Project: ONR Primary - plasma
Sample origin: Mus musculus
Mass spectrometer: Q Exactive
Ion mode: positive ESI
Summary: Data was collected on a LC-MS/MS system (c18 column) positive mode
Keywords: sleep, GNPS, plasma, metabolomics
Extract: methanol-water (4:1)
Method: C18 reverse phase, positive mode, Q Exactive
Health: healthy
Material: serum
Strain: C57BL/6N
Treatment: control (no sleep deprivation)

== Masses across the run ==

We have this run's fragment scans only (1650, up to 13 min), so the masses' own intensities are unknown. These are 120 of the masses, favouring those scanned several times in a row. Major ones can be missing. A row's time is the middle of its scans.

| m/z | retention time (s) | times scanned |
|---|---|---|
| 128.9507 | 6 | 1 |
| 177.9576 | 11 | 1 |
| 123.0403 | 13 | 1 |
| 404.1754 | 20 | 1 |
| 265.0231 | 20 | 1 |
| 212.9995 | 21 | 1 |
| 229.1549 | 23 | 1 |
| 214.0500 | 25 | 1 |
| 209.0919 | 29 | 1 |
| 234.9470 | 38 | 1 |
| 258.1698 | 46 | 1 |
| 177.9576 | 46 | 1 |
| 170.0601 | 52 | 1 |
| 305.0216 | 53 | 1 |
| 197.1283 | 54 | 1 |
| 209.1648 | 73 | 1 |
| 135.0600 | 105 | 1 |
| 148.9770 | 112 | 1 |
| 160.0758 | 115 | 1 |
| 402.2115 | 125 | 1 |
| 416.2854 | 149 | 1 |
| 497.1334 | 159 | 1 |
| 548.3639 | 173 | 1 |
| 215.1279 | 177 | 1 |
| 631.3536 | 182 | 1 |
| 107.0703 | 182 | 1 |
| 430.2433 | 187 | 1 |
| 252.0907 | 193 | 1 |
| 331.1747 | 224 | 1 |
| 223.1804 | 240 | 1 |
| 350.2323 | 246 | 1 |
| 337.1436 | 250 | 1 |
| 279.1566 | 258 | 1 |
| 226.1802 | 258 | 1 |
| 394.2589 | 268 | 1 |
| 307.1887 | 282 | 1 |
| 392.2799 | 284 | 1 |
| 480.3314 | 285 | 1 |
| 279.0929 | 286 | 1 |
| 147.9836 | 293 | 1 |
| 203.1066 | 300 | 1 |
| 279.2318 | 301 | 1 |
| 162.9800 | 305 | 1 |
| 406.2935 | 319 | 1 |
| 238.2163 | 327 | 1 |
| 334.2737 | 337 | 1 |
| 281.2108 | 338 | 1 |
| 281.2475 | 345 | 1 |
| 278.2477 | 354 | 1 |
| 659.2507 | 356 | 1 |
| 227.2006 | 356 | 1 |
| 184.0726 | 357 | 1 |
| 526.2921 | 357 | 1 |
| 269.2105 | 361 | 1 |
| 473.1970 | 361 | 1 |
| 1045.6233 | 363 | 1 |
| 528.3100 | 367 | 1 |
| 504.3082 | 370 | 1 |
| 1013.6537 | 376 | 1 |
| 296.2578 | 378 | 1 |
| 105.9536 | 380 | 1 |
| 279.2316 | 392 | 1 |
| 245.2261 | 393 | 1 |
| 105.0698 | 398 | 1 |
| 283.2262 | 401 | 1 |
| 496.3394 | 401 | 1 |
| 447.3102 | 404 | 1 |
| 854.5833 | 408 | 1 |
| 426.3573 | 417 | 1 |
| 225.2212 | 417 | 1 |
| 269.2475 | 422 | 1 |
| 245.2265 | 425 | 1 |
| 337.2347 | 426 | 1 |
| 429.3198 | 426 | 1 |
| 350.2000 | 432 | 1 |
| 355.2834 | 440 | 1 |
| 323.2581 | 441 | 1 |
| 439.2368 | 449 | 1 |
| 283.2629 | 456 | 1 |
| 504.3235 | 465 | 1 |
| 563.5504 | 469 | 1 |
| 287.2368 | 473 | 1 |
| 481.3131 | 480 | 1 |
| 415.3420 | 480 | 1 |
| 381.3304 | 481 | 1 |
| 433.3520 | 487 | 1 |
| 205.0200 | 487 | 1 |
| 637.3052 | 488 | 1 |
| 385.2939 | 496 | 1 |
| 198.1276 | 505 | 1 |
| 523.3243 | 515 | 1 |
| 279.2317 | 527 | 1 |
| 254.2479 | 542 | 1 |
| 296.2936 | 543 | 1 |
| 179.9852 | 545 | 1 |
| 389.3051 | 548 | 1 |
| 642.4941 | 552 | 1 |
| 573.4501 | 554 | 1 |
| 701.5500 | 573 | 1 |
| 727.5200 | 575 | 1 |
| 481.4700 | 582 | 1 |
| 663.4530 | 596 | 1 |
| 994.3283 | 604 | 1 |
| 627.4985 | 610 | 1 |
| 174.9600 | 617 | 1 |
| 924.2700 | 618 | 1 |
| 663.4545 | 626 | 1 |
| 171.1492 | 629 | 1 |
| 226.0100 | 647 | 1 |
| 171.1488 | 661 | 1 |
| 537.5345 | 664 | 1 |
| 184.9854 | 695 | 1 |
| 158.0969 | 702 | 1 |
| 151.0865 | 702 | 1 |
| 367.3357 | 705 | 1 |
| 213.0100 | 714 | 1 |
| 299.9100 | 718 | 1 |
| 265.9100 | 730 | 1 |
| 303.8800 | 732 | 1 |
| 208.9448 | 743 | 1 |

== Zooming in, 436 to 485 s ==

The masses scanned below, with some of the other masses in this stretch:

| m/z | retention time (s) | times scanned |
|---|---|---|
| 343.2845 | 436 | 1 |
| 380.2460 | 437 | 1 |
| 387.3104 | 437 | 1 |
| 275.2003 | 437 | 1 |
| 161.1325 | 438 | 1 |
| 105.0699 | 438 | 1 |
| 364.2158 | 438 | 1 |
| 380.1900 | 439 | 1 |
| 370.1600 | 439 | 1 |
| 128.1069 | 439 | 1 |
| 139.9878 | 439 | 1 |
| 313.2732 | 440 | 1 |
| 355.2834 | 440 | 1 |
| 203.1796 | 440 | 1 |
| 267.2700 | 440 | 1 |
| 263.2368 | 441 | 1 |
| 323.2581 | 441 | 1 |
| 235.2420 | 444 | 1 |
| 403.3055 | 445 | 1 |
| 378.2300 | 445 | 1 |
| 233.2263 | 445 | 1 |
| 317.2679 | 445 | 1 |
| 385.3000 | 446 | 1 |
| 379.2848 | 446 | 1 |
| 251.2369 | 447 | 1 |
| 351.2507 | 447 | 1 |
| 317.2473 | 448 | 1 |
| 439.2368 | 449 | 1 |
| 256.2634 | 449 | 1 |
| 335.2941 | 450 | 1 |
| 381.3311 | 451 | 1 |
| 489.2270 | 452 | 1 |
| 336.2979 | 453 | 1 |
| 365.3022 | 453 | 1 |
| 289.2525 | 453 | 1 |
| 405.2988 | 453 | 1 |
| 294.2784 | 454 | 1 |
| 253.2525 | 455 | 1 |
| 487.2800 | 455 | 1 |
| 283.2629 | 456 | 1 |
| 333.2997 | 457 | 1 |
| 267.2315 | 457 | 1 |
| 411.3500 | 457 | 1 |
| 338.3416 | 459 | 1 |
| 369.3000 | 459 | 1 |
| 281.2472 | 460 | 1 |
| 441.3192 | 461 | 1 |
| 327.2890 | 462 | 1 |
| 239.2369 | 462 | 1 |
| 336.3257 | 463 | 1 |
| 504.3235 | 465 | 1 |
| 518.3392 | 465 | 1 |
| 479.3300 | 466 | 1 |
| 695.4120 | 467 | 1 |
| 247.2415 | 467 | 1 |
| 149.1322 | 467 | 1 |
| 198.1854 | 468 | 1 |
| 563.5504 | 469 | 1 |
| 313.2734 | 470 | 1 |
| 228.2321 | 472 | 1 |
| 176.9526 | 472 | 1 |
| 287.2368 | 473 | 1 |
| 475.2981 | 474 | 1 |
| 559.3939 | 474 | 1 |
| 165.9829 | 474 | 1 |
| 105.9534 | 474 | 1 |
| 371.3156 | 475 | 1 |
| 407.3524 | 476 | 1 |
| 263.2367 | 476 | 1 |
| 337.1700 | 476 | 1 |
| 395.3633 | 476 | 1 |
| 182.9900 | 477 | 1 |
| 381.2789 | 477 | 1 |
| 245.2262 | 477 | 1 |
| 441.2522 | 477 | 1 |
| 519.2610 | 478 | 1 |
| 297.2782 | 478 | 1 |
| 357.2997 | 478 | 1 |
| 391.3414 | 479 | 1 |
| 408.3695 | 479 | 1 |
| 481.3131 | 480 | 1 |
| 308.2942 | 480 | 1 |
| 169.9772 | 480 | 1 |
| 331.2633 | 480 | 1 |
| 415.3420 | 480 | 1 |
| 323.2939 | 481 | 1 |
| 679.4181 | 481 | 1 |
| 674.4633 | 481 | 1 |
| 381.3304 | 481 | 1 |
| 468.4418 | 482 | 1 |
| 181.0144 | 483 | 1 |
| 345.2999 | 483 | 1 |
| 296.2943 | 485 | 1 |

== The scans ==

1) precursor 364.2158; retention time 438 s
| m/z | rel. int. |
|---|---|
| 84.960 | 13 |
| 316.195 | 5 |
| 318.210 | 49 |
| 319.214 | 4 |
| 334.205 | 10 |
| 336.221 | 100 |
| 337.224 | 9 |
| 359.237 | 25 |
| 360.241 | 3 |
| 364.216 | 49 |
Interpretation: Precursor loses CO to 336.221, CH2O to 334.205, CH2O2 to 318.210. Formula candidates: C17H34NO5S+, score 0.31. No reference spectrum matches.

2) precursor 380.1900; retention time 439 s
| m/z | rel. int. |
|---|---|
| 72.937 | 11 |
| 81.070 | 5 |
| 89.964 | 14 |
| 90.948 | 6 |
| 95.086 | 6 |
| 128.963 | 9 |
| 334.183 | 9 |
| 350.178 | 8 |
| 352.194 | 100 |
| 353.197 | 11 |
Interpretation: Small ions: 95.086 C7H11+, 81.070 C6H9+. Formula candidates: C20H30NO4S+, score 0.44. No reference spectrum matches.

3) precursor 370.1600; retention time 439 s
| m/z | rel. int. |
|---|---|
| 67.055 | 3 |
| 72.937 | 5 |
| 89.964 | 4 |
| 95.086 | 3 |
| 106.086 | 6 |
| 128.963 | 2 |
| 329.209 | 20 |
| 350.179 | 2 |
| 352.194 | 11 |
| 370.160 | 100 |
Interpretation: Small ions: 106.086 C4H12NO2+, 95.086 C7H11+, 67.055 C5H7+. No formula scored well. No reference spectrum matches.

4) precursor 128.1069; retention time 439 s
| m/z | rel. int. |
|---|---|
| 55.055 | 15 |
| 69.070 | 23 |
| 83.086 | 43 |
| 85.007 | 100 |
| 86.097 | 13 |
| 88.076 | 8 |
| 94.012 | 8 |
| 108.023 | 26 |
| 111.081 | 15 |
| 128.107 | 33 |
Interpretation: Ion formula C7H14NO+; adduct and structure open.

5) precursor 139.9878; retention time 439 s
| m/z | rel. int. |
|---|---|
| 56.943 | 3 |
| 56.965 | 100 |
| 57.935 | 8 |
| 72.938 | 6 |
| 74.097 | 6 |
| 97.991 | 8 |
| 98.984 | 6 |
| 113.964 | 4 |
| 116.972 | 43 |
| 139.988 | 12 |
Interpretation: Reads as inorganic or metal-containing ion. Estimated probability 0.80.

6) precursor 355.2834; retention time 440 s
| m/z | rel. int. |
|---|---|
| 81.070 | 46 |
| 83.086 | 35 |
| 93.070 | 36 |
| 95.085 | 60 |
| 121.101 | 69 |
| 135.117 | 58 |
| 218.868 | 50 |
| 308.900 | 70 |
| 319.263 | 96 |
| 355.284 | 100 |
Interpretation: C21H39O4+; most likely C21H38O4 as [M+H]+. No structure assigned. This scan alone may not settle the call. Estimated probability 0.76.
Assigned peaks:
m/z 355.284 C21H39O4+ (precursor)
m/z 319.263 C21H35O2+ loss of 2 H2O
m/z 135.117 C10H15+
m/z 121.101 C9H13+
m/z 95.085 C7H11+
m/z 93.070 C7H9+
m/z 83.086 C6H11+
m/z 81.070 C6H9+

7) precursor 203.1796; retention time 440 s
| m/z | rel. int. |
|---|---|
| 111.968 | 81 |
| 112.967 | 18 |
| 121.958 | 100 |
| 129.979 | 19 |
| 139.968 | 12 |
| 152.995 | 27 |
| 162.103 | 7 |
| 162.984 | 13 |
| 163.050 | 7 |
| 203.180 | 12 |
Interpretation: Best ion formula, uncertain: C15H23+. May be an in-source fragment. Much of the strong signal is not assigned to this ion.

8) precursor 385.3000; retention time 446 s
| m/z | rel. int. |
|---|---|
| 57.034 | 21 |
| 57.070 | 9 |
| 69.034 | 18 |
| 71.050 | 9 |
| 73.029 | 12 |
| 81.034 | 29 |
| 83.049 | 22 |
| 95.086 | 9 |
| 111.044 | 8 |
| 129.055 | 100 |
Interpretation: Small ions: 129.055 C6H9O3+, 111.044 C6H7O2+, 95.086 C7H11+, 83.049 C5H7O+, 81.034 C5H5O+, 73.029 C3H5O2+, 71.050 C4H7O+, 69.034 C4H5O+, 57.070 C4H9+, 57.034 C3H5O+. No formula scored well. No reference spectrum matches.

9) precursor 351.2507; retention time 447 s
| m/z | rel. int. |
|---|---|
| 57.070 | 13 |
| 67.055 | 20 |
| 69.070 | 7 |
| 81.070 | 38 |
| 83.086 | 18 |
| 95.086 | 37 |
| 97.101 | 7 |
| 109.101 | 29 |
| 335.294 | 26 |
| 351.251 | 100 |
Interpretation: Ion formula C19H36NaO4+; adduct and structure open. Another ion of the same compound would help confirm this. Estimated probability 0.96.
Assigned peaks:
m/z 351.251 C19H36NaO4+ (precursor)
m/z 109.101 C8H13+
m/z 97.101 C7H13+
m/z 95.086 C7H11+
m/z 83.086 C6H11+
m/z 81.070 C6H9+
m/z 69.070 C5H9+
m/z 67.055 C5H7+
m/z 57.070 C4H9+

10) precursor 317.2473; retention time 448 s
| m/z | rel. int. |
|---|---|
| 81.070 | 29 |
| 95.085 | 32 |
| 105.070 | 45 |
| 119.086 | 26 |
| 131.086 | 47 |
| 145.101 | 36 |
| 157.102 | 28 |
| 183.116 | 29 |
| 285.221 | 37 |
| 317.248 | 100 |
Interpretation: C21H33O2+; most likely C21H32O2 as [M+H]+. No structure assigned. Estimated probability 0.74. Class: Fatty Acyls.
Assigned peaks:
m/z 317.248 C21H33O2+ (precursor)
m/z 285.221 C20H29O+ loss of CH4O
m/z 157.102 C12H13+
m/z 145.101 C11H13+
m/z 131.086 C10H11+
m/z 119.086 C9H11+
m/z 105.070 C8H9+
m/z 95.085 C7H11+
m/z 81.070 C6H9+

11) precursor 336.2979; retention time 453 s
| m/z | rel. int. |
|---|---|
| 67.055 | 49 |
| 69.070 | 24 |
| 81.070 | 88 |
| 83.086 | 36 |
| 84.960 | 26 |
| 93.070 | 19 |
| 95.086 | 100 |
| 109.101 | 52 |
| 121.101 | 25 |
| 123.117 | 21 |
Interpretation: Ion formula C22H39O2+; adduct and structure open. What was isolated is the M+1 isotope of that ion. Estimated probability 0.93.

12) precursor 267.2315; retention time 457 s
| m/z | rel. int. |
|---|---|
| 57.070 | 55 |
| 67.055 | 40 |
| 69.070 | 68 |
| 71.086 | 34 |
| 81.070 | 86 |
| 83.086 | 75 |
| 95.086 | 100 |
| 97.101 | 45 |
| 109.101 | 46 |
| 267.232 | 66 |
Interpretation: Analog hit: FA 18:1 | [M+H-H2O]+ | delta +1.9793 | +O -CH2. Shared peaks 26, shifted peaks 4. That gives C17H31O2+. The link is tentative.
Assigned peaks:
m/z 267.232 C17H31O2+ (precursor)
m/z 109.101 C8H13+
m/z 97.101 C7H13+
m/z 95.086 C7H11+
m/z 83.086 C6H11+
m/z 81.070 C6H9+
m/z 71.086 C5H11+
m/z 69.070 C5H9+
m/z 67.055 C5H7+
m/z 57.070 C4H9+

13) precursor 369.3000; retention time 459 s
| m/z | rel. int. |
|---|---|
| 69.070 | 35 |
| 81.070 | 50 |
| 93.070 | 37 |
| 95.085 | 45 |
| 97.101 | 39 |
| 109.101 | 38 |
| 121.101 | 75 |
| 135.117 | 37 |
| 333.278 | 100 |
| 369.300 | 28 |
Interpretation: Ion formula C22H41O4+; adduct and structure open. Estimated probability 1.00.
Assigned peaks:
m/z 369.300 C22H41O4+ (precursor)
m/z 333.278 C22H37O2+ loss of 2 H2O
m/z 135.117 C10H15+
m/z 121.101 C9H13+
m/z 109.101 C8H13+
m/z 97.101 C7H13+
m/z 95.085 C7H11+
m/z 93.070 C7H9+
m/z 81.070 C6H9+
m/z 69.070 C5H9+

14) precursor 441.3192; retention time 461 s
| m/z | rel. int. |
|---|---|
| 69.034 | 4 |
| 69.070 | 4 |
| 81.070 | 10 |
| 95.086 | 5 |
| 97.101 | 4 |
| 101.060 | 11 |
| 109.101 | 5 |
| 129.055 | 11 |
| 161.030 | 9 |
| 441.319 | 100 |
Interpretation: Small ions: 129.055 C6H9O3+, 109.101 C8H13+, 101.060 C5H9O2+, 97.101 C7H13+, 95.086 C7H11+, 81.070 C6H9+, 69.070 C5H9+, 69.034 C4H5O+. No formula scored well. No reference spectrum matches.

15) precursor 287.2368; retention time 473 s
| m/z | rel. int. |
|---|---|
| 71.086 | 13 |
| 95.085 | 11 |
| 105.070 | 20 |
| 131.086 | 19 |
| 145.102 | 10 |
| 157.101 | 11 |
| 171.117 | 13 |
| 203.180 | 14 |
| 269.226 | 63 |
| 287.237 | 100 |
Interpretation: Ion formula C20H31O+; adduct and structure open. Estimated probability 1.00.
Assigned peaks:
m/z 287.237 C20H31O+ (precursor)
m/z 269.226 C20H29+ loss of H2O
m/z 203.180 C15H23+ loss of C5H8O
m/z 171.117 C13H15+
m/z 157.101 C12H13+
m/z 145.102 C11H13+
m/z 131.086 C10H11+
m/z 105.070 C8H9+
m/z 95.085 C7H11+
m/z 71.086 C5H11+

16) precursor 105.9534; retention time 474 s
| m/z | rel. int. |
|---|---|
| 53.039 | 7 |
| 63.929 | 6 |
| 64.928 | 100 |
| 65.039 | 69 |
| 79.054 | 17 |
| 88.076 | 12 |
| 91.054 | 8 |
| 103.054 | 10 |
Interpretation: No formula scored well. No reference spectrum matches.

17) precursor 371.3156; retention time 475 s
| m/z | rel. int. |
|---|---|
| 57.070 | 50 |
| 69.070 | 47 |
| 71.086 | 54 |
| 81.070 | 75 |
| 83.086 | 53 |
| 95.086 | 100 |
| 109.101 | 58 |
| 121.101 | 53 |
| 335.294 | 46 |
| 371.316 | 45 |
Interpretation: [M+H]+ of C22H42O4; probably Docosanedioate, O=C(O)CCCCCCCCCCCCCCCCCCCCC(=O)O or a near isomer. Estimated probability 0.70. Class: Fatty Acyls.
Assigned peaks:
m/z 371.316 C22H43O4+ (precursor)
m/z 335.294 C22H39O2+ loss of 2 H2O
m/z 121.101 C9H13+
m/z 109.101 C8H13+
m/z 95.086 C7H11+
m/z 83.086 C6H11+
m/z 81.070 C6H9+
m/z 71.086 C5H11+
m/z 69.070 C5H9+
m/z 57.070 C4H9+

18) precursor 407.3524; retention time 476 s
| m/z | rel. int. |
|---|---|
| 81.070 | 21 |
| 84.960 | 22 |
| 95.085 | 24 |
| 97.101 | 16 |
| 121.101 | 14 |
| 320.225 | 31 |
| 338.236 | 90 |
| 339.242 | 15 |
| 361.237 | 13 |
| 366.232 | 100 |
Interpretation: Best ion formula, uncertain: C26H47O3+. Another ion of the same compound would help confirm this. Much of the strong signal is not assigned to this ion.

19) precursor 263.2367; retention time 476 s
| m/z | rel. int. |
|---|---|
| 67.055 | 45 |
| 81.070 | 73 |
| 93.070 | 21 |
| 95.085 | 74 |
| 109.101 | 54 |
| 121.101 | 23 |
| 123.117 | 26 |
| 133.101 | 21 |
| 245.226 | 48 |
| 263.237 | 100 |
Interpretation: Ion formula C18H31O+; adduct and structure open. Estimated probability 1.00. Class: Fatty Acyls.
Assigned peaks:
m/z 263.237 C18H31O+ (precursor)
m/z 245.226 C18H29+ loss of H2O
m/z 133.101 C10H13+
m/z 123.117 C9H15+
m/z 121.101 C9H13+
m/z 109.101 C8H13+
m/z 95.085 C7H11+
m/z 93.070 C7H9+
m/z 81.070 C6H9+
m/z 67.055 C5H7+

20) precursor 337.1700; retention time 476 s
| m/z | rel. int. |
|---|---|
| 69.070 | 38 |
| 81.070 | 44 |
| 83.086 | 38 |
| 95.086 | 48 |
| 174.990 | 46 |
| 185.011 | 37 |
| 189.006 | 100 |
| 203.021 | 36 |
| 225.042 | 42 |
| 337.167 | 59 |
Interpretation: Small ions: 95.086 C7H11+, 83.086 C6H11+, 81.070 C6H9+, 69.070 C5H9+. No formula scored well. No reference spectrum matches.

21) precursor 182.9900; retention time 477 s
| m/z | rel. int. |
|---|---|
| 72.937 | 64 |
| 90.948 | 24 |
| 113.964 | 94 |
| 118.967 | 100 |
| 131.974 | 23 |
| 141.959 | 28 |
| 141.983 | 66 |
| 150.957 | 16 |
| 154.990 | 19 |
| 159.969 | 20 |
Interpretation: Reads as inorganic or metal-containing ion. Estimated probability 0.80.

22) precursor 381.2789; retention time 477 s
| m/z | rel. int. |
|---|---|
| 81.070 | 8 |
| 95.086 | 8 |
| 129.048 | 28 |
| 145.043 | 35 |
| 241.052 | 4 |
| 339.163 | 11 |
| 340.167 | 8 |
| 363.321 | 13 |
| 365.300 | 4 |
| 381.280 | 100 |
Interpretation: Small ions: 95.086 C7H11+, 81.070 C6H9+. No formula scored well. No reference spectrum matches.

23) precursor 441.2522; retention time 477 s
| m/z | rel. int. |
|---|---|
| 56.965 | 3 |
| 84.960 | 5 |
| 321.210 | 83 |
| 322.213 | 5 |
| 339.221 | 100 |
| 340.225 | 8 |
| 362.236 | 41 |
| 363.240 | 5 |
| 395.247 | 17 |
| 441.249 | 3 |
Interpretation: Precursor loses CH2O2 to 395.247. Formula candidates: C21H37N4O4S+, score 0.28. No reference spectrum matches.

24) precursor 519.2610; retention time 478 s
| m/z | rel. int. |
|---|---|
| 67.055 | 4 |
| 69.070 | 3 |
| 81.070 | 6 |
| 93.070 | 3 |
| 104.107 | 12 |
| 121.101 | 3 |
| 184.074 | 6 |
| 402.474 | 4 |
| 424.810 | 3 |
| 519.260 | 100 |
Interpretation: Small ions: 121.101 C9H13+, 104.107 C5H14NO+, 93.070 C7H9+, 81.070 C6H9+, 69.070 C5H9+, 67.055 C5H7+. Possible markers: 104.107 (choline). No formula scored well. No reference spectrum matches.

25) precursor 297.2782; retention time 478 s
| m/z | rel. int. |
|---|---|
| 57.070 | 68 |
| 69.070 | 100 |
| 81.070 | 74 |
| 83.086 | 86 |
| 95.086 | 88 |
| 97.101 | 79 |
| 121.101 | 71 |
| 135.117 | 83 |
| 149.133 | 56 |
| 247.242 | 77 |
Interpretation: A weak lead: FA 18:1 methyl ester, C19H36O2, [M+H]+. Estimated probability 0.65.
Assigned peaks:
m/z 247.242 C18H31+
m/z 149.133 C11H17+
m/z 135.117 C10H15+
m/z 121.101 C9H13+
m/z 97.101 C7H13+
m/z 95.086 C7H11+
m/z 83.086 C6H11+
m/z 81.070 C6H9+
m/z 69.070 C5H9+
m/z 57.070 C4H9+

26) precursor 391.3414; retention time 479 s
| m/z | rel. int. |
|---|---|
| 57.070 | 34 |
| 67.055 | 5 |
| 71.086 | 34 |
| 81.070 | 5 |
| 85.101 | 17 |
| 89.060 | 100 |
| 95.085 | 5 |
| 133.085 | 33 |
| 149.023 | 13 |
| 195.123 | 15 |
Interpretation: [M+H]+ of C22H46O5; a weak lead is 2-[2-[2-(2-tetradecoxyethoxy)ethoxy]ethoxy]ethanol, CCCCCCCCCCCCCCOCCOCCOCCOCCO or something close to it. Estimated probability 0.64. Class: Organooxygen compounds.
Assigned peaks:
m/z 195.123 C8H19O5+
m/z 95.085 C7H11+
m/z 85.101 C6H13+
m/z 81.070 C6H9+
m/z 71.086 C5H11+
m/z 67.055 C5H7+
m/z 57.070 C4H9+

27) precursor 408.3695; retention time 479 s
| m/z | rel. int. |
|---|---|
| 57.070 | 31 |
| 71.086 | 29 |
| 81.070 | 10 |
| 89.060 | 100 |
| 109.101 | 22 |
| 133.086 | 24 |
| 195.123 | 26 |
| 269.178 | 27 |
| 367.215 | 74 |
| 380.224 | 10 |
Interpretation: Elutes with scan 26, and together they fit one molecule, C22H46O5, as [M+H]+ there and [M+NH4]+ here. The ion is then C22H50NO5+.
Assigned peaks:
m/z 195.123 C8H19O5+
m/z 109.101 C8H13+
m/z 81.070 C6H9+
m/z 71.086 C5H11+
m/z 57.070 C4H9+
Possible structures for C22H46O5 [M+NH4]+ (probability):
2-[2-[2-(2-tetradecoxyethoxy)ethoxy]ethoxy]ethanol, CCCCCCCCCCCCCCOCCOCCOCCOCCO (53%)
not listed (47%)

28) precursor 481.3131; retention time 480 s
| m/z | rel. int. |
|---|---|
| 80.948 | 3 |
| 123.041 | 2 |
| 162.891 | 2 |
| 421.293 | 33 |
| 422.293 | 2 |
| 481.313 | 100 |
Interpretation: C25H46NaO7+; most likely C25H46O7 as [M+Na]+. No structure assigned. This scan alone may not settle the call. Estimated probability 0.88.
Assigned peaks:
m/z 481.313 C25H46NaO7+ (precursor)
m/z 421.293 C23H42NaO5+ loss of C2H4O2
m/z 123.041 C5H8NaO2+
Possible structures for C25H46O7 [M+Na]+ (probability):
CCCCCCCCCCCCCCCC(CC(=O)OC(CO)COC(C)=O)OC(C)=O (13%)
not listed (87%)

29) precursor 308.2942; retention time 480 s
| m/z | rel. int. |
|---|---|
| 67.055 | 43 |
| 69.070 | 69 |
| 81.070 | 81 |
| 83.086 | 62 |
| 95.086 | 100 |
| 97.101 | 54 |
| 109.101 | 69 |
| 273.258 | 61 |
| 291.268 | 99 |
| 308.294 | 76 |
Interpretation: C20H38NO+; most likely C20H37NO as [M+H]+. No structure assigned. Estimated probability 0.75.
Assigned peaks:
m/z 308.294 C20H38NO+ (precursor)
m/z 291.268 C20H35O+ loss of NH3
m/z 273.258 C20H33+ loss of H2O + NH3
m/z 109.101 C8H13+
m/z 97.101 C7H13+
m/z 95.086 C7H11+
m/z 83.086 C6H11+
m/z 81.070 C6H9+
m/z 69.070 C5H9+
m/z 67.055 C5H7+

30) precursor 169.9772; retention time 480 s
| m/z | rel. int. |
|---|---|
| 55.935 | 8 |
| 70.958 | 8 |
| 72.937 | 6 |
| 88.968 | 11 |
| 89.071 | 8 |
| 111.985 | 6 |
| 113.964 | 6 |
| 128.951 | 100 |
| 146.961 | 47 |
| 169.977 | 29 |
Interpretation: Reads as inorganic or metal-containing ion. Estimated probability 0.80.

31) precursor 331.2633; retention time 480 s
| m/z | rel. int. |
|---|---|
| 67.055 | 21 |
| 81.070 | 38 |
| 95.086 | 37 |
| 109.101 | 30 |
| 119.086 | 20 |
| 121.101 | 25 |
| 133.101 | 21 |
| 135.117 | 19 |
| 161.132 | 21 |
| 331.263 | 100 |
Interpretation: A weak lead: FA 22:4;O, C22H36O3, [M+H-H2O]+. Estimated probability 0.83.
Assigned peaks:
m/z 331.263 C22H35O2+ (precursor)
m/z 161.132 C12H17+
m/z 135.117 C10H15+
m/z 133.101 C10H13+
m/z 121.101 C9H13+
m/z 119.086 C9H11+
m/z 109.101 C8H13+
m/z 95.086 C7H11+
m/z 81.070 C6H9+
m/z 67.055 C5H7+

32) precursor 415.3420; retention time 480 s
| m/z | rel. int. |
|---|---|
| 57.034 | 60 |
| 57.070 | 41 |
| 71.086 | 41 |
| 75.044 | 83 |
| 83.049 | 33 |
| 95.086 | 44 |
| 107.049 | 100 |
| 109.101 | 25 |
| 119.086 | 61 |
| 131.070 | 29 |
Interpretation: C24H47O5+; most likely C24H46O5 as [M+H]+. No structure assigned. Estimated probability 0.79. Class: Glycerolipids.
Assigned peaks:
m/z 131.070 C6H11O3+
m/z 119.086 C9H11+
m/z 109.101 C8H13+
m/z 107.049 C7H7O+
m/z 95.086 C7H11+
m/z 83.049 C5H7O+
m/z 75.044 C3H7O2+
m/z 71.086 C5H11+
m/z 57.070 C4H9+
m/z 57.034 C3H5O+
Possible structures for C24H48O6 [M+H-H2O]+ (probability):
3-(2,3-Dihydroxypropoxy)-2-hydroxypropyl stearate, CCCCCCCCCCCCCCCCCC(=O)OCC(O)COCC(O)CO (11%)
[2-(2,3-dihydroxypropoxy)-3-hydroxypropyl] octadecanoate, CCCCCCCCCCCCCCCCCC(=O)OCC(CO)OCC(O)CO (3%)
not listed (86%)

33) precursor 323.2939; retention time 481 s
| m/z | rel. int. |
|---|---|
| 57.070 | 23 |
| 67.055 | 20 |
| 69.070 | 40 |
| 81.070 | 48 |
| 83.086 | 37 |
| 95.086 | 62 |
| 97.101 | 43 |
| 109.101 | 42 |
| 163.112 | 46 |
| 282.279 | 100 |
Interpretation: Best ion formula, uncertain: C21H39O2+. Estimated probability 0.84.
Assigned peaks:
m/z 163.112 C11H15O+
m/z 109.101 C8H13+
m/z 97.101 C7H13+
m/z 95.086 C7H11+
m/z 83.086 C6H11+
m/z 81.070 C6H9+
m/z 69.070 C5H9+
m/z 67.055 C5H7+
m/z 57.070 C4H9+

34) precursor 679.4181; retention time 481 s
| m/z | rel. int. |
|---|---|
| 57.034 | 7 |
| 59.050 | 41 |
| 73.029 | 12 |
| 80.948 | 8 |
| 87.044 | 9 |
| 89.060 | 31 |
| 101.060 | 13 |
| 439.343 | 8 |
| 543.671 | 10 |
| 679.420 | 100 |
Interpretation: [M+Na]+ of C39H60O8, probably CC(C)(C)c1cc(CCC(=O)OCC(CO)(CO)COC(=O)CCc2cc(C(C)(C)C)c(O)c(C(C)(C)C)c2)cc(C(C)(C)C)c1O. Estimated probability 0.72. Class: Benzene and substituted derivatives. Another ion of the same compound would help confirm this.
Assigned peaks:
m/z 679.420 C39H60NaO8+ (precursor)
m/z 439.343 C26H47O5+
m/z 101.060 C5H9O2+
m/z 87.044 C4H7O2+
m/z 73.029 C3H5O2+
m/z 59.050 C3H7O+
m/z 57.034 C3H5O+

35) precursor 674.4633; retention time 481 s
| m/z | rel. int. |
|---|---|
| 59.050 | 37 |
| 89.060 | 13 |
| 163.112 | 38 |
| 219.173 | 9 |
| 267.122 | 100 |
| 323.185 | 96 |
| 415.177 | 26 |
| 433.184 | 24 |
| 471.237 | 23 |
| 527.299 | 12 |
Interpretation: Elutes with scan 34, and the two masses fit one molecule, C39H60O8, as [M+Na]+ there and [M+NH4]+ here. [M+NH4]+ of C39H60O8, probably CC(C)(C)c1cc(CCC(=O)OCC(CO)(CO)COC(=O)CCc2cc(C(C)(C)C)c(O)c(C(C)(C)C)c2)cc(C(C)(C)C)c1O. Estimated probability 0.74. Class: Benzene and substituted derivatives.
Assigned peaks:
m/z 323.185 C18H27O5+
m/z 267.122 C14H19O5+
m/z 163.112 C11H15O+
m/z 59.050 C3H7O+
Possible structures for C39H60O8 [M+NH4]+ (probability):
CC(C)(C)c1cc(CCC(=O)OCC(CO)(CO)COC(=O)CCc2cc(C(C)(C)C)c(O)c(C(C)(C)C)c2)cc(C(C)(C)C)c1O (74%)
not listed (26%)

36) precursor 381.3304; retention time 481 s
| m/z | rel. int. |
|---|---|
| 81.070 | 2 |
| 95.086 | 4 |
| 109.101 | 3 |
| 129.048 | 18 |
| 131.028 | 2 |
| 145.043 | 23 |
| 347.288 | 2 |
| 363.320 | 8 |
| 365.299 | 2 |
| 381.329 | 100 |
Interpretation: Precursor loses H2O to 363.320. Small ions: 109.101 C8H13+, 95.086 C7H11+, 81.070 C6H9+. No formula scored well. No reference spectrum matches.

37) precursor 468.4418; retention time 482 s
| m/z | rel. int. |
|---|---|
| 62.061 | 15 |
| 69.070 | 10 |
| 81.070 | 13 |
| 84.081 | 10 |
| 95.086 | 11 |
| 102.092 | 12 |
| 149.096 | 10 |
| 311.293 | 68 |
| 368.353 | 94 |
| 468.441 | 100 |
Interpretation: Best ion formula, uncertain: C29H58NO3+. Estimated probability 0.77.
Assigned peaks:
m/z 468.441 C29H58NO3+ (precursor)
m/z 368.353 C23H46NO2+
m/z 149.096 C10H13O+
m/z 102.092 C5H12NO+
m/z 95.086 C7H11+
m/z 84.081 C5H10N+
m/z 81.070 C6H9+
m/z 69.070 C5H9+
m/z 62.061 C2H8NO+
Possible structures for C29H57NO3 [M+H]+ (probability):
CCCCCCCCCCCCCCCCCC(=O)OCCN1C(C)(C)CC(O)CC1(C)C (13%)
not listed (87%)

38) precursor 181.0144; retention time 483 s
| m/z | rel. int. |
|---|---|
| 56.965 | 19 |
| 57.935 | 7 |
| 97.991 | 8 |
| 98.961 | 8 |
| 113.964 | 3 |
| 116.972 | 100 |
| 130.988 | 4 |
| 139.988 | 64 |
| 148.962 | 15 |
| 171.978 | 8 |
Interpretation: Reads as inorganic or metal-containing ion. Estimated probability 0.80.

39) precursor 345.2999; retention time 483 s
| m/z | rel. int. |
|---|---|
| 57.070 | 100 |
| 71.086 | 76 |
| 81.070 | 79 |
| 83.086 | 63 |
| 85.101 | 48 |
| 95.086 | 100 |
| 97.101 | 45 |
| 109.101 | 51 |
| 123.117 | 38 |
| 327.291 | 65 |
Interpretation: A weak lead: MG 17:0, C20H40O4, [M+H]+. Estimated probability 0.70.
Assigned peaks:
m/z 327.291 C20H39O3+ loss of H2O
m/z 123.117 C9H15+
m/z 109.101 C8H13+
m/z 97.101 C7H13+
m/z 95.086 C7H11+
m/z 85.101 C6H13+
m/z 83.086 C6H11+
m/z 81.070 C6H9+
m/z 71.086 C5H11+
m/z 57.070 C4H9+

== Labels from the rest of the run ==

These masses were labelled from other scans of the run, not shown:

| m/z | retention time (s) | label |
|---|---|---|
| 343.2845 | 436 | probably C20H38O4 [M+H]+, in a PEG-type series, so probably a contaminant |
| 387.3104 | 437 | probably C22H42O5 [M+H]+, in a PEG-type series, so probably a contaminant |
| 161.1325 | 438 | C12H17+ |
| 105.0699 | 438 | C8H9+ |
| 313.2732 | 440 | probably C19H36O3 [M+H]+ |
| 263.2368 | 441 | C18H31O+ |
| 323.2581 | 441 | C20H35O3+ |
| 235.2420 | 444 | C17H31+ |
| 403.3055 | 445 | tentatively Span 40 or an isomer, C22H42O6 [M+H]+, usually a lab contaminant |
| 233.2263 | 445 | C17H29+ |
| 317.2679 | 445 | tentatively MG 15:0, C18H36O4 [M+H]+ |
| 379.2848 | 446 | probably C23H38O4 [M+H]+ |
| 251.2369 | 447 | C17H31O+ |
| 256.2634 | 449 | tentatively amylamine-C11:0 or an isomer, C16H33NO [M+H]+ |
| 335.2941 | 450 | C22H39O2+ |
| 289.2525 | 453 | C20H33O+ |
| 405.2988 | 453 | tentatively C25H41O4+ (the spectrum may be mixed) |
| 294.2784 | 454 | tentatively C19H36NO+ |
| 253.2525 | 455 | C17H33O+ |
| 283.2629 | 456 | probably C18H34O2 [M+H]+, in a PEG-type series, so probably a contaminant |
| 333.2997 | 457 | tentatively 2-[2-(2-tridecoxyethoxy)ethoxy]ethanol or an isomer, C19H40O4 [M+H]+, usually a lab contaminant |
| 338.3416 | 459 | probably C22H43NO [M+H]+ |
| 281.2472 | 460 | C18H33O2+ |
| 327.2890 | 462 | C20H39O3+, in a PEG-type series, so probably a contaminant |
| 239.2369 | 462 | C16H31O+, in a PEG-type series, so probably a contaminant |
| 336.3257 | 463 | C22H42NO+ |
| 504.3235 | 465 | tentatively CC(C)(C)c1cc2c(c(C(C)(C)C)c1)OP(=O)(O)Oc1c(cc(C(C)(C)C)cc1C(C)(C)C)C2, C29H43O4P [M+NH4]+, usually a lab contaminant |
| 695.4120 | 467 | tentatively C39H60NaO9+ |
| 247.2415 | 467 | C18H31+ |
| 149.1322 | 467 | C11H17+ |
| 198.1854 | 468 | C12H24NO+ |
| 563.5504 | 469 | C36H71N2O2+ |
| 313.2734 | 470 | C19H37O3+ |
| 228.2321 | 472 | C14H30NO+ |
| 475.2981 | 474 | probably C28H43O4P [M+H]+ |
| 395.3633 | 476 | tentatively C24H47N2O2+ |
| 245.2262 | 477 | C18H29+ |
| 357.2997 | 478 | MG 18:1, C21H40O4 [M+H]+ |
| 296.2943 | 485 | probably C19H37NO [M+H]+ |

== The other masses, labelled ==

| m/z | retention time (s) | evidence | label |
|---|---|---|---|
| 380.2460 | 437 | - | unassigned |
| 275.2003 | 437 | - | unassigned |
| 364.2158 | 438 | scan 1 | unassigned |
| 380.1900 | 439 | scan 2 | unassigned |
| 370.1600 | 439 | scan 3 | unassigned |
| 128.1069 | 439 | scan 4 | probably C7H14NO+ |
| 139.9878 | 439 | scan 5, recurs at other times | probably an inorganic or metal-containing ion (perhaps background, or a peak's tail) |
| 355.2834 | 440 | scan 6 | probably C21H38O4 [M+H]+ |
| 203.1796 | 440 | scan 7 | tentatively C15H23+ (the spectrum may be mixed) |
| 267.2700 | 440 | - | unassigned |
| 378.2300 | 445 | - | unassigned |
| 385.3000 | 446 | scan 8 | unassigned |
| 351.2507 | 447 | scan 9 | probably C19H36NaO4+ |
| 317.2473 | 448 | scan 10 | probably C21H32O2 [M+H]+ |
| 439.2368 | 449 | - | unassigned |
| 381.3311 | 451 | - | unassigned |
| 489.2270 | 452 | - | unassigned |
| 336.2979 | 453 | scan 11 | perhaps an isotope peak of C22H39O2+ |
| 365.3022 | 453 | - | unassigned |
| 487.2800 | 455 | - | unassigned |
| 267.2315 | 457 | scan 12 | C17H31O2+ |
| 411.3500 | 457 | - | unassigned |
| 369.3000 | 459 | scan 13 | C22H41O4+ |
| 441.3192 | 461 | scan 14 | unassigned |
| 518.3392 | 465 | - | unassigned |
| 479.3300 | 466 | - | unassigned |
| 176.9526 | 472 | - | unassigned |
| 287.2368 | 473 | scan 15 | C20H31O+ |
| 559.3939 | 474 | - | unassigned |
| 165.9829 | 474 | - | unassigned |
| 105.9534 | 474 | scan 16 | unassigned |
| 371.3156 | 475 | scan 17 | likely Docosanedioate or an isomer, C22H42O4 [M+H]+, though it lies in a PEG-type series |
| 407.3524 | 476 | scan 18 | tentatively C26H47O3+ (the spectrum may be mixed) |
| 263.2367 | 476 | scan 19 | C18H31O+ |
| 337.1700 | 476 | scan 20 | unassigned |
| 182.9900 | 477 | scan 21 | probably an inorganic or metal-containing ion |
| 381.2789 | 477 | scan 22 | unassigned |
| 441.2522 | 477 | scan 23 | unassigned |
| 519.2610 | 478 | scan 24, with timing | probably [M+2Na-H]+ of the molecule that gives 475.2981 (C28H43O4P) |
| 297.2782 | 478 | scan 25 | tentatively FA 18:1 methyl ester, C19H36O2 [M+H]+ |
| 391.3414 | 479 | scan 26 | tentatively 2-[2-[2-(2-tetradecoxyethoxy)ethoxy]ethoxy]ethanol or an isomer, C22H46O5 [M+H]+, usually a lab contaminant |
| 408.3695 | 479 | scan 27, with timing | probably [M+NH4]+ of the molecule that gives 391.3414 (C22H46O5), usually a lab contaminant |
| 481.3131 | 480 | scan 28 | probably C25H46O7 [M+Na]+ |
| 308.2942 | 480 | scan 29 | probably C20H37NO [M+H]+ |
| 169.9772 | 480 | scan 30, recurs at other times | probably an inorganic or metal-containing ion (perhaps background, or a peak's tail) |
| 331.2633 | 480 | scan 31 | tentatively FA 22:4;O, C22H36O3 [M+H-H2O]+ |
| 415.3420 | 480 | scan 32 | probably C24H46O5 [M+H]+, in a PEG-type series, so probably a contaminant |
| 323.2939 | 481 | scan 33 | tentatively C21H39O2+ |
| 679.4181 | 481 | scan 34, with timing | probably [M+Na]+ of the molecule that gives 674.4633 (C39H60O8), usually a lab contaminant |
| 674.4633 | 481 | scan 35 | likely CC(C)(C)c1cc(CCC(=O)OCC(CO)(CO)COC(=O)CCc2cc(C(C)(C)C)c(O)c(C(C)(C)C)c2)cc(C(C)(C)C)c1O, C39H60O8 [M+NH4]+, usually a lab contaminant |
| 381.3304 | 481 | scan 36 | unassigned |
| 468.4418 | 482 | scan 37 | tentatively C29H58NO3+ |
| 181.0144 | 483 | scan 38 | probably an inorganic or metal-containing ion |
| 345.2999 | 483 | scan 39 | tentatively MG 17:0, C20H40O4 [M+H]+ |

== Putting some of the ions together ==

- At 474 s, 2 masses probably come from one molecule, C28H43O4P: 475.2981 [M+H]+ and 519.2610 [M+2Na-H]+.
- At 479 s, 2 masses probably come from one molecule, tentatively 2-[2-[2-(2-tetradecoxyethoxy)ethoxy]ethoxy]ethanol or an isomer (C22H46O5), usually a lab contaminant: 391.3414 [M+H]+ and 408.3695 [M+NH4]+.
- At 481 s, 2 masses probably come from one molecule, likely CC(C)(C)c1cc(CCC(=O)OCC(CO)(CO)COC(=O)CCc2cc(C(C)(C)C)c(O)c(C(C)(C)C)c2)cc(C(C)(C)C)c1O (C39H60O8), usually a lab contaminant: 674.4633 [M+NH4]+ and 679.4181 [M+Na]+.